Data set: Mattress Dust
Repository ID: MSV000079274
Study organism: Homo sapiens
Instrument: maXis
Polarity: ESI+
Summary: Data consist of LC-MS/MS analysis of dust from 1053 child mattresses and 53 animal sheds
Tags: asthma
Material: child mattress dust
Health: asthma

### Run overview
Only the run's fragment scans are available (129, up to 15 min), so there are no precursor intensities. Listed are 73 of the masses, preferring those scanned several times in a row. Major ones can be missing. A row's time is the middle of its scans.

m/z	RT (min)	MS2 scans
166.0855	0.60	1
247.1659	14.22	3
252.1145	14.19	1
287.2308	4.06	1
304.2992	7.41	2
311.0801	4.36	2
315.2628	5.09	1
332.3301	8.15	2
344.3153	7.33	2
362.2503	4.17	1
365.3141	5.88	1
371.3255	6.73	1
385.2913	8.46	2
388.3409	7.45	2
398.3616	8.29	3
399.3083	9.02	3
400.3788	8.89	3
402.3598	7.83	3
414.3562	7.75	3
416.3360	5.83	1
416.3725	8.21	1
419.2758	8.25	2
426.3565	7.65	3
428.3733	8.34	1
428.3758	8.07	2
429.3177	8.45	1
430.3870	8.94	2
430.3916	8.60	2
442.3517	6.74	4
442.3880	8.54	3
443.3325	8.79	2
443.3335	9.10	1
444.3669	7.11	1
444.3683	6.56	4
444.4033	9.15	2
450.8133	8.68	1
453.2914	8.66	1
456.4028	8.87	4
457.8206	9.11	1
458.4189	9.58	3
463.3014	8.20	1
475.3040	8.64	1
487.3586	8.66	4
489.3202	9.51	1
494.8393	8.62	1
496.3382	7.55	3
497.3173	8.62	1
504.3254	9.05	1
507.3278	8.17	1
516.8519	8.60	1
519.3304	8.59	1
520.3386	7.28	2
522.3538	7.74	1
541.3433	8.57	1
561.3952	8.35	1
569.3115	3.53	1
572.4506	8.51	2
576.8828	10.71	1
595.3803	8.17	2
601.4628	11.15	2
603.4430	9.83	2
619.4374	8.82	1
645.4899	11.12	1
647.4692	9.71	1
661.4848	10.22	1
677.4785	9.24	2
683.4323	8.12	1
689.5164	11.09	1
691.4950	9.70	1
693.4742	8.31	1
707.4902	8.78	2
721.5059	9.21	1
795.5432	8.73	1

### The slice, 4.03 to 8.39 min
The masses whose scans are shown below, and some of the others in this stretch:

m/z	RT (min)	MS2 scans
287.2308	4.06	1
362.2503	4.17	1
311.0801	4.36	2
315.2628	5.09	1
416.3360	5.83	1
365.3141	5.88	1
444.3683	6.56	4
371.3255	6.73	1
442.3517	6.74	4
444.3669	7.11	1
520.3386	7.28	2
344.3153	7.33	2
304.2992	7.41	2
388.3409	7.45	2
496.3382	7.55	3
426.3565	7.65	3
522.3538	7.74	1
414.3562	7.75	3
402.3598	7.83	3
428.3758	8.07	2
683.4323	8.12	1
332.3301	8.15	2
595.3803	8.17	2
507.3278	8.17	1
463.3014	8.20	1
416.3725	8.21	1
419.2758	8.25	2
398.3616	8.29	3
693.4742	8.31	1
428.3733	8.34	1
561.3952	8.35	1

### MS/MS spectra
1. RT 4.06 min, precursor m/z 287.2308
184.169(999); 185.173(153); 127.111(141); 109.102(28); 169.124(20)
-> [M+H]+ of C15H30N2O3, probably carboxymethyl-dimethyl-[3-(octanoylamino)propyl]azanium, CCCCCCCC(=O)NCCC[N+](C)(C)CC(=O)[O-]. A better scan would help confirm this.
Structure candidates for C15H30N2O3 [M+H]+, most likely first: 75% carboxymethyl-dimethyl-[3-(octanoylamino)propyl]azanium, CCCCCCCC(=O)NCCC[N+](C)(C)CC(=O)[O-] | 25% other
Fragment ions: m/z 127.111 C8H15O+ | m/z 184.169 C11H22NO+

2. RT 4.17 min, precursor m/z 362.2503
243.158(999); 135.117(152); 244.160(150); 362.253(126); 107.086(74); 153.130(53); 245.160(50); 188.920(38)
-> Formula candidates: C18H36NO6+ 0.09.

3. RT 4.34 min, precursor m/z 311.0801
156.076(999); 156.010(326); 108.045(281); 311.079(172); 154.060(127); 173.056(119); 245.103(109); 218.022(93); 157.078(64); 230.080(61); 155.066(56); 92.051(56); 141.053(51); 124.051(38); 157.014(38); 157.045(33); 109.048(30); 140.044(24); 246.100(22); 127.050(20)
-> [M+H]+ of C12H14N4O4S, probably Sulfadimethoxine, COc1cc(NS(=O)(=O)c2ccc(N)cc2)nc(OC)n1.
Structure candidates for C12H14N4O4S [M+H]+, most likely first: 78% Sulfadimethoxine, COc1cc(NS(=O)(=O)c2ccc(N)cc2)nc(OC)n1 | 9% sulphamoprine, COc1cc(OC)nc(NS(=O)(=O)c2ccc(N)cc2)n1 | 5% Sulfadoxine, COc1ncnc(NS(=O)(=O)c2ccc(N)cc2)c1OC | 8% other
Fragment ions: m/z 92.051 C6H6N+ | m/z 108.045 C6H6NO+ | m/z 154.060 C6H8N3O2+ | m/z 156.010 C6H6NO2S+ | m/z 156.076 C6H10N3O2+ | m/z 173.056 C6H9N2O4+ | m/z 245.103 C12H13N4O2+ loss of H2O2S | m/z 311.079 C12H15N4O4S+ (precursor)

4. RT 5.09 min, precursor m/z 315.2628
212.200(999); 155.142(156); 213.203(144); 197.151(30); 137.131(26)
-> [M+H]+ of C17H34N2O3; best candidate, uncertain: 2-[3-(decanoylamino)propyl-dimethylazaniumyl]acetate, CCCCCCCCCC(=O)NCCC[N+](C)(C)CC(=O)[O-].
Structure candidates for C17H34N2O3 [M+H]+, most likely first: 54% 2-[3-(decanoylamino)propyl-dimethylazaniumyl]acetate, CCCCCCCCCC(=O)NCCC[N+](C)(C)CC(=O)[O-] | 46% other
Fragment ions: m/z 155.142 C10H19O+ | m/z 212.200 C13H26NO+

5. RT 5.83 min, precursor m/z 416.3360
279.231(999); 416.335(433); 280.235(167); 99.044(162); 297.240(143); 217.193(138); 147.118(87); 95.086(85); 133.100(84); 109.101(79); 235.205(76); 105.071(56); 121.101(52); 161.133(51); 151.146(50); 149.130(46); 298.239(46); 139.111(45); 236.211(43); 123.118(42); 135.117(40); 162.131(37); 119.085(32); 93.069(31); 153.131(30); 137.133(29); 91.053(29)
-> Best ion formula, uncertain: C23H46NO5+. Much of the strong signal is not assigned to this ion.

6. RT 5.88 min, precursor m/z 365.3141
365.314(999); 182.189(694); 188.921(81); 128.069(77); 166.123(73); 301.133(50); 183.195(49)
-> Likely formula C22H40N2O2 ([M+H]+, ion C22H41N2O2+).
Structure candidates for C22H40N2O2 [M+H]+, most likely first: 25% CCCCCCN1C(=O)C2(CC(C)(C)NC(C)(C)C2)OC12CCCCC2 | 23% CC1(C)CC2(CC(C)(C)N1)OC1(CCCCCCCCCCC1)NC2=O | 6% CCCCCCCCC1CC2(C1)NC(=O)C1(CC(C)(C)NC(C)(C)C1)O2 | 5% CC1(C)NCCC2(OC3(CCCCCCCCCCC3)NC2=O)C1(C)C | 41% other
Fragment ions: m/z 128.069 C6H10NO2+ | m/z 166.123 C10H16NO+ | m/z 182.189 C12H24N+ | m/z 365.314 C22H41N2O2+ (precursor)

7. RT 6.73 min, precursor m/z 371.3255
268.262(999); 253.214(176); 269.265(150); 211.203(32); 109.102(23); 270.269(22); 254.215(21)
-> Best ion formula, uncertain: C21H43N2O3+.
Fragment ions: m/z 253.214 C16H29O2+ | m/z 268.262 C17H34NO+

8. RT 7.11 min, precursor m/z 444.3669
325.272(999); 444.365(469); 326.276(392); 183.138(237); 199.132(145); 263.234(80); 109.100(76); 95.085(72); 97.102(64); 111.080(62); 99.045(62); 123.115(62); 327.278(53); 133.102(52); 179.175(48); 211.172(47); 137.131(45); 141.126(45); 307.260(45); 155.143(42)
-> Low-mass fragments fit 133.102 C10H13+, 97.102 C7H13+.

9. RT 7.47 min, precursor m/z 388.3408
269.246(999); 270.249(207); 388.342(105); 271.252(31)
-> Likely formula C22H46NO4 ([M]+, ion C22H46NO4+).
Structure candidates for C22H46NO4 [M]+, most likely first: 14% CCCCCCCCCCCCCCC(=O)OCC[N+](C)(CCO)CCO (in silico) | 3% CCCCCCCCCCCCCC(=O)OCCC[N+](C)(CCO)CCO (in silico) | 83% other
Fragment ions: m/z 269.246 C17H33O2+ | m/z 388.342 C22H46NO4+ (precursor)

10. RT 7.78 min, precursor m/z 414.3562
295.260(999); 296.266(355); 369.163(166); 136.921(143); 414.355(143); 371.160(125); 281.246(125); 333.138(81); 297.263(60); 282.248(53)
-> Best ion formula, uncertain: C24H48NO4+.
Structure candidates for C24H48NO4 [M]+, most likely first: 12% 2-(3-acetyloxyheptadecanoyloxy)ethyl-trimethylazanium, CCCCCCCCCCCCCCC(CC(=O)OCC[N+](C)(C)C)OC(C)=O | 88% other
Fragment ions: m/z 281.246 C18H33O2+ | m/z 295.260 C19H35O2+ | m/z 414.355 C24H48NO4+ (precursor)

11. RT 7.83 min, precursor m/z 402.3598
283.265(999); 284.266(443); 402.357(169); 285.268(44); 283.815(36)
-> Likely 2-hexadecanoyloxyethyl-bis(2-hydroxyethyl)-methylazanium, CCCCCCCCCCCCCCCC(=O)OCC[N+](C)(CCO)CCO or a close isomer (C23H48NO4, [M]+).
Fragment ions: m/z 283.265 C18H35O2+ | m/z 402.357 C23H48NO4+ (precursor)

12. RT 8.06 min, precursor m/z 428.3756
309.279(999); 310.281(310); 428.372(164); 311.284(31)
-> Tentatively CCCCCCCCC=CCCCCCCCC(=O)OCC[N+](C)(CCO)CCO or a related isomer (C25H50NO4, [M]+).
Fragment ions: m/z 309.279 C20H37O2+ | m/z 428.372 C25H50NO4+ (precursor)

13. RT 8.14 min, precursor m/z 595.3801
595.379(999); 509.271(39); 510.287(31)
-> Best ion formula, uncertain: C33H55O9+. A better scan would help confirm this.
Fragment ions: m/z 509.271 C27H41O9+ loss of C6H14 | m/z 595.379 C33H55O9+ (precursor)

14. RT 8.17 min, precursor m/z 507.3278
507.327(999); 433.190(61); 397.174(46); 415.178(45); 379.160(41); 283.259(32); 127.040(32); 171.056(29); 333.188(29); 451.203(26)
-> Ion formula C29H47O7+; adduct and structure open. A better scan would help confirm this.

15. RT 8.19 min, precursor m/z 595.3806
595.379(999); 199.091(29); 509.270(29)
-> Best ion formula, uncertain: C33H55O9+. A better scan would help confirm this.

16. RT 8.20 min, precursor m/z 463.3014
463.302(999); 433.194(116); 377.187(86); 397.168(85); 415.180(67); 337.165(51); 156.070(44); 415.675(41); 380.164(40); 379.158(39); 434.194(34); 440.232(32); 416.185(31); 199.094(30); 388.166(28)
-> Best ion formula, uncertain: C25H44NaO6+. Another ion of the same compound would help confirm this.

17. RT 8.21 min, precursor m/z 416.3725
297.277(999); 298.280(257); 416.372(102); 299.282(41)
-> Best ion formula, uncertain: C24H50NO4+.
Structure candidates for C24H50NO4 [M]+, most likely first: 11% CCCCCCCCCCCCCCCCC(=O)OCC[N+](C)(CCO)CCO (in silico) | 89% other
Fragment ions: m/z 297.277 C19H37O2+ | m/z 416.372 C24H50NO4+ (precursor)

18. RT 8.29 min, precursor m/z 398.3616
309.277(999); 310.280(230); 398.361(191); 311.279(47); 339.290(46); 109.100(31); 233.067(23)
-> Tentatively CCCCCCCCC=CCCCCCCCC(=O)OCC[N+](C)(C)CCO or a related isomer (C24H48NO3, [M]+).
Fragment ions: m/z 309.277 C20H37O2+ loss of C4H11NO | m/z 339.290 C21H39O3+ loss of C3H9N | m/z 398.361 C24H48NO3+ (precursor)

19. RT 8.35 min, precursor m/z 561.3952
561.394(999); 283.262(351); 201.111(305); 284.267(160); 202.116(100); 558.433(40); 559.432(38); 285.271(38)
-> Best ion formula, uncertain: C28H58NaO9+. A better scan would help confirm this.
Structure candidates for C28H58O9 [M+Na]+, most likely first: 19% Octaethylene glycol monododecyl ether, CCCCCCCCCCCCOCCOCCOCCOCCOCCOCCOCCOCCO | 81% other
Fragment ions: m/z 283.262 C18H35O2+ | m/z 561.394 C28H58NaO9+ (precursor)

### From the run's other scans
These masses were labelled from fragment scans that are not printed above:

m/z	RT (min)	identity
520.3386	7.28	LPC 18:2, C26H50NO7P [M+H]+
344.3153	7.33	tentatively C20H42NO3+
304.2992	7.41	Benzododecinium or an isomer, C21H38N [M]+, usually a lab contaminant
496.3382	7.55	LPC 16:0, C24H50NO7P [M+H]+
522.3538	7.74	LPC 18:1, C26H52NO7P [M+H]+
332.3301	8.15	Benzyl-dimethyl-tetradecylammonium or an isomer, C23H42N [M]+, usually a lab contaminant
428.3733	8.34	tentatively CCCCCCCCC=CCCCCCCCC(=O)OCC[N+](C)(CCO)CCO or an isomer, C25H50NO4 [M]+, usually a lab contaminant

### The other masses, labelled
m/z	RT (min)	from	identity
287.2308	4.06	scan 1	likely carboxymethyl-dimethyl-[3-(octanoylamino)propyl]azanium, C15H30N2O3 [M+H]+, usually a lab contaminant
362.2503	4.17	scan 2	no label
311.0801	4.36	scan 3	likely Sulfadimethoxine, C12H14N4O4S [M+H]+, often an added standard
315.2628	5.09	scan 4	tentatively 2-[3-(decanoylamino)propyl-dimethylazaniumyl]acetate, C17H34N2O3 [M+H]+, usually a lab contaminant
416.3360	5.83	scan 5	tentatively C23H46NO5+ (the spectrum may be mixed)
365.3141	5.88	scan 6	probably C22H40N2O2 [M+H]+
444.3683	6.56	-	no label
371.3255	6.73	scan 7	tentatively C21H43N2O3+
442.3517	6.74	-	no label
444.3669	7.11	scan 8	no label
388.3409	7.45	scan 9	probably C22H46NO4 [M]+
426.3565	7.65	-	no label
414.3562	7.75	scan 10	tentatively C24H48NO4+
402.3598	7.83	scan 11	likely 2-hexadecanoyloxyethyl-bis(2-hydroxyethyl)-methylazanium or an isomer, C23H48NO4 [M]+, usually a lab contaminant
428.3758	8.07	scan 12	tentatively CCCCCCCCC=CCCCCCCCC(=O)OCC[N+](C)(CCO)CCO or an isomer, C25H50NO4 [M]+, usually a lab contaminant
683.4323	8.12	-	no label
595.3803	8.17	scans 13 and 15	tentatively C33H55O9+
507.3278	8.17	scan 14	probably C29H47O7+
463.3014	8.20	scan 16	tentatively C25H44NaO6+
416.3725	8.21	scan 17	tentatively C24H50NO4+
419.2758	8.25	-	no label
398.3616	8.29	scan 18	tentatively CCCCCCCCC=CCCCCCCCC(=O)OCC[N+](C)(C)CCO or an isomer, C24H48NO3 [M]+, usually a lab contaminant
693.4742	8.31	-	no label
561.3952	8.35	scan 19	tentatively C28H58NaO9+